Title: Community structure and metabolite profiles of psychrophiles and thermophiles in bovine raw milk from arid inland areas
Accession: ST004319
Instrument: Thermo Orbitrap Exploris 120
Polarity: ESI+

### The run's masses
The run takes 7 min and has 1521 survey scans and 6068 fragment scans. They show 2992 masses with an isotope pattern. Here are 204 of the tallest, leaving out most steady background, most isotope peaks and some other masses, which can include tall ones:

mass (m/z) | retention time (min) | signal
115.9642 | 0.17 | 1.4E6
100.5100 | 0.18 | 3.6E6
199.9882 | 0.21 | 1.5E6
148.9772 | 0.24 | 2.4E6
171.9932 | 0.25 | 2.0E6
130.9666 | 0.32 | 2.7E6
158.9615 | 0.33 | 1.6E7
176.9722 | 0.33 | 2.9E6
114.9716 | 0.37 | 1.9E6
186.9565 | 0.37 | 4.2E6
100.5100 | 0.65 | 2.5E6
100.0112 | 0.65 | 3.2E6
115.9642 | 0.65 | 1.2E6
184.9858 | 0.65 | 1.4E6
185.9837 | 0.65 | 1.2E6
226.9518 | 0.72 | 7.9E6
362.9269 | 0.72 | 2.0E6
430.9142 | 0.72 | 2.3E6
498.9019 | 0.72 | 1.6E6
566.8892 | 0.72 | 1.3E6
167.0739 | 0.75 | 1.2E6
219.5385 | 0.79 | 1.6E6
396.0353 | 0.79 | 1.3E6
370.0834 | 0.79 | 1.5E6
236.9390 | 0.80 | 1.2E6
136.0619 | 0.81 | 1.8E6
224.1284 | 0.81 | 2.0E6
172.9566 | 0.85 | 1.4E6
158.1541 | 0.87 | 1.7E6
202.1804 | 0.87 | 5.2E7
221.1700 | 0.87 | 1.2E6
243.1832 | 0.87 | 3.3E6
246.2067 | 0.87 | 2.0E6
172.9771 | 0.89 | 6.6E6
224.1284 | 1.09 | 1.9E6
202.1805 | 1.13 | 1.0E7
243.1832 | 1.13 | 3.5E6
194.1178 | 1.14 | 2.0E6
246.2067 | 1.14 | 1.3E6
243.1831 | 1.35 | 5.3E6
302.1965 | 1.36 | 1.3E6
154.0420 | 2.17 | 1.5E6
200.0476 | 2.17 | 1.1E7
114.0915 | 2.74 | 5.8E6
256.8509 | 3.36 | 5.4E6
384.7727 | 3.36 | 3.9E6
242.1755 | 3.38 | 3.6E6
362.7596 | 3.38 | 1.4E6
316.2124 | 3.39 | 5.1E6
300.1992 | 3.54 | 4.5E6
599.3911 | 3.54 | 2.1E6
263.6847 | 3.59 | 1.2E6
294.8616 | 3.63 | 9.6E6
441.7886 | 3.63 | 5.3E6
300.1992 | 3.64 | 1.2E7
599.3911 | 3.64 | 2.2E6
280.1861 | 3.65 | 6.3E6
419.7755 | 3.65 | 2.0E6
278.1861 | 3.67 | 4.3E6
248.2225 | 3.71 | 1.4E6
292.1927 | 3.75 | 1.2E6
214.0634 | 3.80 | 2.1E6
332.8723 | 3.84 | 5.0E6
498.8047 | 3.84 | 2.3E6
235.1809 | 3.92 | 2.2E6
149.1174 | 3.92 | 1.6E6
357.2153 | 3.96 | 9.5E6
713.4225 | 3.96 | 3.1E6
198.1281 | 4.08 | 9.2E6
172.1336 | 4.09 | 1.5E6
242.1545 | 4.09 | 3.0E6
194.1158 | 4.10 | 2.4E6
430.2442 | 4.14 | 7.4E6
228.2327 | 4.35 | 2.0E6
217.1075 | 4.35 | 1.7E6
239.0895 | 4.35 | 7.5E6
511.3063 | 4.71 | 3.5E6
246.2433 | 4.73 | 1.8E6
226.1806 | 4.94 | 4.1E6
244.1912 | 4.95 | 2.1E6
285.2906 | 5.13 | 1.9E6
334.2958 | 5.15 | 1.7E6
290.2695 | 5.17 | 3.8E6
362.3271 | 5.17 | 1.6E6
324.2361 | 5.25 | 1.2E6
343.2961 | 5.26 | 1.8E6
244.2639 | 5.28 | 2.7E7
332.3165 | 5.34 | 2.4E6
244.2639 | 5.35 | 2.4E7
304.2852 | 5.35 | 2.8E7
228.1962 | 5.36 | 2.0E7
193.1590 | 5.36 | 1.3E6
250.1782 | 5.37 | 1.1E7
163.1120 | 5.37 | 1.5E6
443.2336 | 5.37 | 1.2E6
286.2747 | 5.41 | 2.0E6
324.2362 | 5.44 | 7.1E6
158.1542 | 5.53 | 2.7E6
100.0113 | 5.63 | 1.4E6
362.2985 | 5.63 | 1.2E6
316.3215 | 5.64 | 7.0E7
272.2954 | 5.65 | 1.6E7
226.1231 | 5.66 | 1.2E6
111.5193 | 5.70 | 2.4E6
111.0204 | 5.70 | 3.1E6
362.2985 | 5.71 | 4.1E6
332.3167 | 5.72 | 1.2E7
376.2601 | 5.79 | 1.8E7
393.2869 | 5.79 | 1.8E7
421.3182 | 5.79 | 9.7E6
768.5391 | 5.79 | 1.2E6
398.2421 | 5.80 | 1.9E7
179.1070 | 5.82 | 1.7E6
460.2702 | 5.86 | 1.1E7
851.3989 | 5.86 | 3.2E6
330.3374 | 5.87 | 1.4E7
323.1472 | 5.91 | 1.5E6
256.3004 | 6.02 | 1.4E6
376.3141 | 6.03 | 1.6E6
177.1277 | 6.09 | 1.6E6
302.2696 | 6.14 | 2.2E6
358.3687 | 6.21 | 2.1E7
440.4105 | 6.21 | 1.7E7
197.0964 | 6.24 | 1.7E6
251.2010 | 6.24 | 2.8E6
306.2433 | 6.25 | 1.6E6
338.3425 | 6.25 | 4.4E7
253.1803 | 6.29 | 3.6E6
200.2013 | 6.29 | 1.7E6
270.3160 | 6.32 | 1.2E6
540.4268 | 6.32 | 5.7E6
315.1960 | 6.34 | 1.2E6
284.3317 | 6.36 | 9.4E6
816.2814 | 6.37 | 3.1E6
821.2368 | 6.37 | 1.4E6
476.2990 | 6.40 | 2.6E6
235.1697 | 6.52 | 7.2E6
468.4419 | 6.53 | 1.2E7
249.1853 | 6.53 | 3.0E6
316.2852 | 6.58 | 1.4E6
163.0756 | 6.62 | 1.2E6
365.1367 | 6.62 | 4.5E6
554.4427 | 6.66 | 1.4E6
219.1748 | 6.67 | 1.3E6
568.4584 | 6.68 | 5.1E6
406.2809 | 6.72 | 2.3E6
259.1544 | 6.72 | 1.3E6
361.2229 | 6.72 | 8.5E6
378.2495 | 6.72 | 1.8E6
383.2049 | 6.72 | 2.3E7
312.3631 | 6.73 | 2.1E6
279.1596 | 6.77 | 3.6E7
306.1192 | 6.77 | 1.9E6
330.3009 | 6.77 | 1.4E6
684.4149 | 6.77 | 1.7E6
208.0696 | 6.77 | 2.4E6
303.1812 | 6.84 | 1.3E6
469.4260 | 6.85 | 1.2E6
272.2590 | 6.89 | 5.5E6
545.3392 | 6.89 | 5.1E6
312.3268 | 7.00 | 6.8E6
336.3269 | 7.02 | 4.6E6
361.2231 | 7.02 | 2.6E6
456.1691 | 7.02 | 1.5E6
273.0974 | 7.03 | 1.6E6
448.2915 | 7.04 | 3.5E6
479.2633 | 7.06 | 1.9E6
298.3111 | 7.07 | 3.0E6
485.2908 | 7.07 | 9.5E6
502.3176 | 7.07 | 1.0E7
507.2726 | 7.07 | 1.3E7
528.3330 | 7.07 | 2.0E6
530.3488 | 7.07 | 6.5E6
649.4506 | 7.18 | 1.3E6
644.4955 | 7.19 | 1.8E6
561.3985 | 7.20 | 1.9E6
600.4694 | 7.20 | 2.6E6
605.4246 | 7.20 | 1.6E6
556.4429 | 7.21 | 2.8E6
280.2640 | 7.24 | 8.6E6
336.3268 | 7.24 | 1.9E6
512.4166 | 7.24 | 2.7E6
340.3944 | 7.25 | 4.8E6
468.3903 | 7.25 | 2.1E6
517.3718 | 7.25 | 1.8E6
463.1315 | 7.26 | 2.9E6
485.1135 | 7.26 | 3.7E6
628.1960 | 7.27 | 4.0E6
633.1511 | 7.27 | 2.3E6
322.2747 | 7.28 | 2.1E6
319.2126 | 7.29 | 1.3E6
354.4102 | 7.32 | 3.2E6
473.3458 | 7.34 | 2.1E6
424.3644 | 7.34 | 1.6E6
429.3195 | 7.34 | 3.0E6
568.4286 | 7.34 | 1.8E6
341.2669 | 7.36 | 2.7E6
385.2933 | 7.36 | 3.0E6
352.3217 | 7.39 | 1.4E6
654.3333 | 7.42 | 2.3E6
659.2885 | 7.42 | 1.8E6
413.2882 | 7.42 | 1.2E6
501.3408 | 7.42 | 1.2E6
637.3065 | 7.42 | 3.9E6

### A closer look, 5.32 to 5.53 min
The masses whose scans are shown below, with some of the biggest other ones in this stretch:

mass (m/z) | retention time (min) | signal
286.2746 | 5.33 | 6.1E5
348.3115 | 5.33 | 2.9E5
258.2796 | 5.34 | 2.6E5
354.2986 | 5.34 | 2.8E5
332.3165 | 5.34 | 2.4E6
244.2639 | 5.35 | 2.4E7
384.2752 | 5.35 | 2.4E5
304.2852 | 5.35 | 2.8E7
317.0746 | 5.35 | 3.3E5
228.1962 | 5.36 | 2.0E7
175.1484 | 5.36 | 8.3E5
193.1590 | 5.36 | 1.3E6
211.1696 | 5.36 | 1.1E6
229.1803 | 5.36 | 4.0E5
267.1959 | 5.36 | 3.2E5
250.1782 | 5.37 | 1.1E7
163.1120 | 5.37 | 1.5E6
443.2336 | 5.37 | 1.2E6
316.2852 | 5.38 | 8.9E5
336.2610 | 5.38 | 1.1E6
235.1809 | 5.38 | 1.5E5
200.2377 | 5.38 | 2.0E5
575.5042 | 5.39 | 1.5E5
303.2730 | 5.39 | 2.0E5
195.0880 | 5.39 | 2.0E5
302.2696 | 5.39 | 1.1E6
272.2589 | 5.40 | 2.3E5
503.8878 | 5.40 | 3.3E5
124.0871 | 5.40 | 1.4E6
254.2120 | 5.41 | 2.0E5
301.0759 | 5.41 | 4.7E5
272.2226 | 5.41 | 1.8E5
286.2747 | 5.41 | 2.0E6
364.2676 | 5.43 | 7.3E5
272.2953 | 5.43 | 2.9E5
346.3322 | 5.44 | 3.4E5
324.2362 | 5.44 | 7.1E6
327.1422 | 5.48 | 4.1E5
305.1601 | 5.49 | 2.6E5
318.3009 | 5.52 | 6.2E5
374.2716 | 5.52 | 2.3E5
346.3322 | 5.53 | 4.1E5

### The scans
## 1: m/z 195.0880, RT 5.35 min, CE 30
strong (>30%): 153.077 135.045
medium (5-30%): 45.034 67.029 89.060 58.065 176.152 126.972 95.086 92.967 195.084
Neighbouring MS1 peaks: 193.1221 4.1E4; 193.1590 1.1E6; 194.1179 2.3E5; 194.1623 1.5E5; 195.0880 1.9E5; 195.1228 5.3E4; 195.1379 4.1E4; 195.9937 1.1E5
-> Composition C8H11N4O2+; not identified further. (p = 0.93).
Fragment ions: 45.034 C2H5O+; 58.065 C3H8N+; 67.029 C3H3N2+; 153.077 C6H9N4O+ loss of C2H2O

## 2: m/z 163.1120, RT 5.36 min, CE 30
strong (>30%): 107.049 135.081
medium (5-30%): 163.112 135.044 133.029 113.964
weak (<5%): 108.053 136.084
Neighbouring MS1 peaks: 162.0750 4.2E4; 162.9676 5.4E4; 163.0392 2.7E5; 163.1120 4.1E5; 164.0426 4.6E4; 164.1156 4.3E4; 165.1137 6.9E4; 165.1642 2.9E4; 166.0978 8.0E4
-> Composition C11H15O+; not identified further. (p = 1.00).
Fragment ions: 107.049 C7H7O+ loss of C4H8; 135.081 C9H11O+ loss of C2H4; 163.112 C11H15O+ (precursor)
Chance of each structure for C11H16O2 [M+H-H2O]+: 1-(4-ethoxyphenyl)propan-1-ol, CCOc1ccc(C(O)CC)cc1: 18%; none of these: 82%

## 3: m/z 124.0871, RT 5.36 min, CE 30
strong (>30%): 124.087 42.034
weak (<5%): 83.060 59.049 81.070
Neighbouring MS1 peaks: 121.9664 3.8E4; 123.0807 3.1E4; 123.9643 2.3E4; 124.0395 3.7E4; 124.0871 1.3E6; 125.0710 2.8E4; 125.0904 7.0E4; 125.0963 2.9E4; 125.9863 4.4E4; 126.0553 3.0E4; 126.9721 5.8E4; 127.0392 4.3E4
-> Likely formula C6H9N3 ([M+H]+, ion C6H10N3+). (p = 0.92).
Fragment ions: 42.034 C2H4N+ loss of C4H6N2; 83.060 C4H7N2+ loss of C2H3N; 124.087 C6H10N3+ (precursor)
Chance of each structure for C6H9N3 [M+H]+: 2,4,6-trimethyl-1,3,5-triazine, Cc1nc(C)nc(C)n1: 43%; 3,3'-Iminobispropanenitrile, N#CCCNCCC#N: 10%; 2,5-dimethylpyrimidin-4-amine, Cc1ncc(C)c(N)n1: 3%; none of these: 44%

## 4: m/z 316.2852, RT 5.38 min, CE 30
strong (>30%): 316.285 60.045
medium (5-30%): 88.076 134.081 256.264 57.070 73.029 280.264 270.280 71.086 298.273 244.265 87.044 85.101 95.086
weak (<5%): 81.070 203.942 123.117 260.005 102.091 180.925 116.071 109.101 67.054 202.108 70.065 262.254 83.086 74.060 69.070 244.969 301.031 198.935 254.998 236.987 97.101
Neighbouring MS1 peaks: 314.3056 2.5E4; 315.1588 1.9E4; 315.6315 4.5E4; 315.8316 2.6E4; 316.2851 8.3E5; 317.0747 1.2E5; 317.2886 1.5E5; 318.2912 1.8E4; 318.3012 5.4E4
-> Likely formula C18H37NO3 ([M+H]+, ion C18H38NO3+). (p = 0.78).
Fragment ions: 57.070 C4H9+; 60.045 C2H6NO+; 71.086 C5H11+; 73.029 C3H5O2+; 81.070 C6H9+; 85.101 C6H13+; 87.044 C4H7O2+; 88.076 C4H10NO+; 95.086 C7H11+; 102.091 C5H12NO+; 109.101 C8H13+; 116.071 C5H10NO2+; 123.117 C9H15+; 134.081 C5H12NO3+; 244.265 C15H34NO+ loss of C3H4O2; 256.264 C16H34NO+ loss of C2H4O2; 270.280 C17H36NO+ loss of CH2O2; 280.264 C18H34NO+ loss of 2 H2O; 316.285 C18H38NO3+ (precursor)

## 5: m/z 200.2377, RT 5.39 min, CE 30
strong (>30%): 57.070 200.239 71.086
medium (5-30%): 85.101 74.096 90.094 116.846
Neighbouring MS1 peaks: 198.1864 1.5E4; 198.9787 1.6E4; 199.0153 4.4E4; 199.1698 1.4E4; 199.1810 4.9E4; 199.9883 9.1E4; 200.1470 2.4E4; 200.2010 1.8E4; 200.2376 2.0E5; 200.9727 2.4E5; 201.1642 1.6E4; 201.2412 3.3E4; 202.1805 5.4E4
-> Composition C13H30N+; not identified further. (p = 1.00). Likely class: Organonitrogen compounds.
Fragment ions: 57.070 C4H9+; 71.086 C5H11+; 74.096 C4H12N+; 85.101 C6H13+; 200.239 C13H30N+ (precursor)

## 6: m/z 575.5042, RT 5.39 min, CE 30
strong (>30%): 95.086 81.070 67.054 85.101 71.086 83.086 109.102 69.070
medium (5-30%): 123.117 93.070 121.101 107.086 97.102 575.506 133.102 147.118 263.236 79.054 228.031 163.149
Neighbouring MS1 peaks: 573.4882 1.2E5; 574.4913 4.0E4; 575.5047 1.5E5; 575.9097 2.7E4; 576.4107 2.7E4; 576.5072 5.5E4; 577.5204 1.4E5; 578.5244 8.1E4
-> Likely formula C37H68O5 ([M+H-H2O]+, ion C37H67O4+). (p = 0.92). Likely class: Glycerolipids.
Fragment ions: 67.054 C5H7+; 69.070 C5H9+; 71.086 C5H11+; 79.054 C6H7+; 81.070 C6H9+; 83.086 C6H11+; 85.101 C6H13+; 93.070 C7H9+; 95.086 C7H11+; 97.102 C7H13+; 107.086 C8H11+; 109.102 C8H13+; 121.101 C9H13+; 123.117 C9H15+; 133.102 C10H13+; 147.118 C11H15+; 163.149 C12H19+; 575.506 C37H67O4+ (precursor)

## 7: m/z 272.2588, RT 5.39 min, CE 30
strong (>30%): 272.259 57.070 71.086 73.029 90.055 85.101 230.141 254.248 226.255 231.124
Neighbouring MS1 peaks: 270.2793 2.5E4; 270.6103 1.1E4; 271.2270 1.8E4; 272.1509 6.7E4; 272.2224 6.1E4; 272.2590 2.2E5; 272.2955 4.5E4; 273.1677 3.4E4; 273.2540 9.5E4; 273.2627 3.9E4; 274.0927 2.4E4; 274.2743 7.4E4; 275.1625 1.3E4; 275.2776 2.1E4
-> Composition C16H34NO2+; not identified further. (p = 0.99).
Fragment ions: 57.070 C4H9+; 71.086 C5H11+; 73.029 C3H5O2+; 85.101 C6H13+; 90.055 C3H8NO2+; 254.248 C16H32NO+ loss of H2O; 272.259 C16H34NO2+ (precursor)

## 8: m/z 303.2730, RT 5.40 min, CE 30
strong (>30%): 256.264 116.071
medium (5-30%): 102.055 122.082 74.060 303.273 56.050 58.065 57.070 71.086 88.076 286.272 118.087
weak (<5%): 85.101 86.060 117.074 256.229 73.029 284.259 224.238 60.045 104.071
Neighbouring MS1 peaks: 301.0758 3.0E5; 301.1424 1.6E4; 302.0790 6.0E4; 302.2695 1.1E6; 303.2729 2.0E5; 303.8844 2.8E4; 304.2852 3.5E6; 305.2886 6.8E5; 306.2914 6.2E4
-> Likely formula C17H35NO3 ([M+H]+, ion C17H36NO3+). What was isolated is the M+1 isotope of that ion. (p = 0.78)

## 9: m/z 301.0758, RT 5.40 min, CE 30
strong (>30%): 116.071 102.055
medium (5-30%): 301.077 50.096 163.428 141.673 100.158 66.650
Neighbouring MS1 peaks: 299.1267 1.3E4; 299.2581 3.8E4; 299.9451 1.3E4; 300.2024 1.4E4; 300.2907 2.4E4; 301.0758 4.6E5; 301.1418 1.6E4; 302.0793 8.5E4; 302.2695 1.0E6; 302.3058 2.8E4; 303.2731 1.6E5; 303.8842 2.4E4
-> Best ion formula, uncertain: C18H15NaOP+. Another ion of the same compound would help confirm this. Some main peaks are unassigned, so the spectrum may be mixed.

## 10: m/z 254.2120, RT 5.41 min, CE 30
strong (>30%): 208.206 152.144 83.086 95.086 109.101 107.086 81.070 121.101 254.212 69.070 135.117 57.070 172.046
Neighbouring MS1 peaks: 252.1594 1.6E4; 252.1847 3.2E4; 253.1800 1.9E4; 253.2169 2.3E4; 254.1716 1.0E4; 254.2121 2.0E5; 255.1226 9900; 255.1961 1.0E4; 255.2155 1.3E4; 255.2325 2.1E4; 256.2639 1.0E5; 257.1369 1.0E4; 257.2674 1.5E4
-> Composition C15H28NO2+; not identified further. (p = 1.00).
Fragment ions: 57.070 C4H9+; 69.070 C5H9+; 81.070 C6H9+; 83.086 C6H11+; 95.086 C7H11+; 107.086 C8H11+; 109.101 C8H13+; 121.101 C9H13+; 135.117 C10H15+; 152.144 C10H18N+; 208.206 C14H26N+ loss of CH2O2; 254.212 C15H28NO2+ (precursor)

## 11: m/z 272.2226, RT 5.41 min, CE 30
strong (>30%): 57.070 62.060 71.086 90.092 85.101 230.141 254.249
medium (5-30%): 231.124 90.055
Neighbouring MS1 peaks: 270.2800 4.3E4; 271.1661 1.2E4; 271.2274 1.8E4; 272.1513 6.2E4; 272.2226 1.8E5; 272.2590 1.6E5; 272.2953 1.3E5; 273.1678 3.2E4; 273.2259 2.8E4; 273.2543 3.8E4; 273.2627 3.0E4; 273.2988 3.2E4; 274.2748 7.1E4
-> Likely formula C15H29NO3 ([M+H]+, ion C15H30NO3+). (p = 0.92).
Fragment ions: 57.070 C4H9+; 62.060 C2H8NO+; 71.086 C5H11+; 85.101 C6H13+; 90.055 C3H8NO2+; 90.092 C4H12NO+

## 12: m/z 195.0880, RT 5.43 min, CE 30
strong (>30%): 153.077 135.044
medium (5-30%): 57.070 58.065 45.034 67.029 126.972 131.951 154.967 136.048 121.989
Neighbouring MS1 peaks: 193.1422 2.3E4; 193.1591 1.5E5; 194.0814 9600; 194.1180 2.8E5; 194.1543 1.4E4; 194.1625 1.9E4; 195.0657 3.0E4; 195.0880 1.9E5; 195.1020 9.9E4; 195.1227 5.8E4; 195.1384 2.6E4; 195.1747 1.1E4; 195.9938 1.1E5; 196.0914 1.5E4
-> Composition C8H11N4O2+; not identified further. (p = 0.93).
Fragment ions: 45.034 C2H5O+; 57.070 C4H9+; 58.065 C3H8N+; 67.029 C3H3N2+; 153.077 C6H9N4O+ loss of C2H2O

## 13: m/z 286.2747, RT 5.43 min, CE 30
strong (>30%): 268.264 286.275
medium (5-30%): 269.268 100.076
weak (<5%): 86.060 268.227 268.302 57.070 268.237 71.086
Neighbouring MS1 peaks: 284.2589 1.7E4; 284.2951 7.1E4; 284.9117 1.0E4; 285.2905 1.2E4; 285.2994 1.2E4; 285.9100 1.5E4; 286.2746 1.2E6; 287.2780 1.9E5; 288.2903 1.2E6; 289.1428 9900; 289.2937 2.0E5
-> Likely formula C17H35NO2 ([M+H]+, ion C17H36NO2+). (p = 0.88).
Fragment ions: 86.060 C4H8NO+; 100.076 C5H10NO+; 268.264 C17H34NO+ loss of H2O; 286.275 C17H36NO2+ (precursor)

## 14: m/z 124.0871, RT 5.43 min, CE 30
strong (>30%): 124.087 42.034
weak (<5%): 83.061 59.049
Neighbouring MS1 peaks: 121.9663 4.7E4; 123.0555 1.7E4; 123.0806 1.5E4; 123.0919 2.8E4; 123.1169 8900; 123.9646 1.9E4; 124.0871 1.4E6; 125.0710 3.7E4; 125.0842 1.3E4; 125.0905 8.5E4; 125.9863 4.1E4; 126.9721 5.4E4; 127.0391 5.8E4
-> Likely formula C6H9N3 ([M+H]+, ion C6H10N3+). (p = 0.92).
Fragment ions: 42.034 C2H4N+ loss of C4H6N2; 83.061 C4H7N2+ loss of C2H3N; 124.087 C6H10N3+ (precursor)
Chance of each structure for C6H9N3 [M+H]+: 2,4,6-trimethyl-1,3,5-triazine, Cc1nc(C)nc(C)n1: 43%; 3,3'-Iminobispropanenitrile, N#CCCNCCC#N: 10%; 2,5-dimethylpyrimidin-4-amine, Cc1ncc(C)c(N)n1: 3%; none of these: 44%

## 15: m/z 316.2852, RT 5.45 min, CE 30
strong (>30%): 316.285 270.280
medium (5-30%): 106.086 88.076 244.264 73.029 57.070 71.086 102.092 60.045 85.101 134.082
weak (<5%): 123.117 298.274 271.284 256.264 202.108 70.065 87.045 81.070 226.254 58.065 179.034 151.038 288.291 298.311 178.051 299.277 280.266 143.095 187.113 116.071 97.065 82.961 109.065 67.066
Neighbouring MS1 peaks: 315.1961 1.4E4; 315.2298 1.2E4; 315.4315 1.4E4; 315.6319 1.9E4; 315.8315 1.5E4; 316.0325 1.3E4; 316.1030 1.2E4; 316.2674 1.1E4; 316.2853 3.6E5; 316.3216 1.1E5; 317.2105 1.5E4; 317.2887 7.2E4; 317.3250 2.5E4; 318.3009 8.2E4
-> Composition C18H38NO3+; not identified further. (p = 0.99).
Fragment ions: 57.070 C4H9+; 58.065 C3H8N+; 60.045 C2H6NO+; 70.065 C4H8N+; 71.086 C5H11+; 73.029 C3H5O2+; 81.070 C6H9+; 85.101 C6H13+; 87.045 C4H7O2+; 88.076 C4H10NO+; 102.092 C5H12NO+; 106.086 C4H12NO2+; 123.117 C9H15+; 134.082 C5H12NO3+; 226.254 C15H32N+ loss of C3H6O3; 244.264 C15H34NO+ loss of C3H4O2; 256.264 C16H34NO+ loss of C2H4O2; 270.280 C17H36NO+ loss of CH2O2; 288.291 C17H38NO2+ loss of CO; 298.274 C18H36NO2+ loss of H2O; 316.285 C18H38NO3+ (precursor)

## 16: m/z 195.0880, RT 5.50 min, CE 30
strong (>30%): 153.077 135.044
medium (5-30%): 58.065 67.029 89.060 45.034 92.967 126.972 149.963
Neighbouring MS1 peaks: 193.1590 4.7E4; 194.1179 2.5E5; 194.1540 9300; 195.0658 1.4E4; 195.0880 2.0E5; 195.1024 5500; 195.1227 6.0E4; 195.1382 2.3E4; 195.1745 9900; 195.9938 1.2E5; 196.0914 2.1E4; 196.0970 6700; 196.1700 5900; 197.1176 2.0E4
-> Composition C8H11N4O2+; not identified further. (p = 0.93).
Fragment ions: 45.034 C2H5O+; 58.065 C3H8N+; 67.029 C3H3N2+; 153.077 C6H9N4O+ loss of C2H2O

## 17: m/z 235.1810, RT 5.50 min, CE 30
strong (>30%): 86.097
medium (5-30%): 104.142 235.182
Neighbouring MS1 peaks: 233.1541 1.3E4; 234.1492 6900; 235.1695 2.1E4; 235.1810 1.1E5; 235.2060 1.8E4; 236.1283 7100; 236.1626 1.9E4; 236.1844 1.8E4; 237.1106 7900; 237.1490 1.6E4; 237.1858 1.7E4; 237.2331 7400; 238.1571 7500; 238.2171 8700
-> Likely formula C14H22N2O ([M+H]+, ion C14H23N2O+). A better scan would help confirm this. (p = 0.81).
Fragment ions: 86.097 C5H12N+; 235.182 C14H23N2O+ (precursor)

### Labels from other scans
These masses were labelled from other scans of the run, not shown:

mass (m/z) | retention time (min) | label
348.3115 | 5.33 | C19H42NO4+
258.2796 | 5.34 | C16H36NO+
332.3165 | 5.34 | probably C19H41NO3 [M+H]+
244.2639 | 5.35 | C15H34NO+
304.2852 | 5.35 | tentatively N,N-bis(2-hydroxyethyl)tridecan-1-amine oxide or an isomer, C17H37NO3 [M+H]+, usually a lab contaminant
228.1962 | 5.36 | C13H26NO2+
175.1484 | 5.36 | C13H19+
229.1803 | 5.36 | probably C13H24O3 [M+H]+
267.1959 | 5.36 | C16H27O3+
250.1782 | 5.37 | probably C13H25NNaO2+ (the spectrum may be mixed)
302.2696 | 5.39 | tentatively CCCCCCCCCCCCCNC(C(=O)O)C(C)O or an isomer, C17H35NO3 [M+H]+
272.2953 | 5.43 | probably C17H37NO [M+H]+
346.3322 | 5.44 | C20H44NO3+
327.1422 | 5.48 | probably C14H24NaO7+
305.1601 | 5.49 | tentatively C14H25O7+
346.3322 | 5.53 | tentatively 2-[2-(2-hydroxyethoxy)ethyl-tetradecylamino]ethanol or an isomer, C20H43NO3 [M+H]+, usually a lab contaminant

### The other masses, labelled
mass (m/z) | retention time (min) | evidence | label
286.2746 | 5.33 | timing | probably [M+H-H2O]+ of the molecule that gives 304.2852 (C17H37NO3), usually a lab contaminant
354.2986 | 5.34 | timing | probably [M+Na]+ of the molecule that gives 332.3165 (C19H41NO3)
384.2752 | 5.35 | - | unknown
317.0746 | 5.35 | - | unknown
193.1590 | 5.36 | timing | probably [M+H-2H2O]+ of the molecule that gives 229.1803 (C13H24O3)
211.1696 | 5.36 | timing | probably [M+H-H2O]+ of the molecule that gives 229.1803 (C13H24O3)
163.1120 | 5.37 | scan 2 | C11H15O+
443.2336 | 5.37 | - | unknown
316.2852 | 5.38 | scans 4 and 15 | probably C18H37NO3 [M+H]+
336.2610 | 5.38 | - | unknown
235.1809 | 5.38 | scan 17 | probably C14H22N2O [M+H]+
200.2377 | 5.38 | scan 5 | C13H30N+
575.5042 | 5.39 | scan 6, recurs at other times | probably C37H68O5 [M+H-H2O]+ (perhaps background, or a peak's tail)
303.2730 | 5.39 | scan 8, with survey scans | probably an isotope peak of 302.2696
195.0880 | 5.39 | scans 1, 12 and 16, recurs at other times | C8H11N4O2+ (perhaps background, or a peak's tail)
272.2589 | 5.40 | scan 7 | C16H34NO2+
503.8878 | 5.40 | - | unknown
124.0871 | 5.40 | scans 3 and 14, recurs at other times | probably C6H9N3 [M+H]+ (perhaps background, or a peak's tail)
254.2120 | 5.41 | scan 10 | C15H28NO2+
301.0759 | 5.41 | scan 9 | tentatively C18H15NaOP+ (the spectrum may be mixed)
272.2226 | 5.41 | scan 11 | probably C15H29NO3 [M+H]+
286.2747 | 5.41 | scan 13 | probably C17H35NO2 [M+H]+
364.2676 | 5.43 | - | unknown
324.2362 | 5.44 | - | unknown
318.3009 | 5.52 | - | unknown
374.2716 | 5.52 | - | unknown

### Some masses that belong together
- At 5.34 min, 2 masses probably come from one molecule, C19H41NO3: 332.3165 [M+H]+ and 354.2986 [M+Na]+.
- At 5.35 min, 2 masses probably come from one molecule, tentatively N,N-bis(2-hydroxyethyl)tridecan-1-amine oxide or an isomer (C17H37NO3), usually a lab contaminant: 304.2852 [M+H]+ and 286.2746 [M+H-H2O]+.
- At 5.36 min, 3 masses probably come from one molecule, C13H24O3: 229.1803 [M+H]+, 211.1696 [M+H-H2O]+ and 193.1590 [M+H-2H2O]+.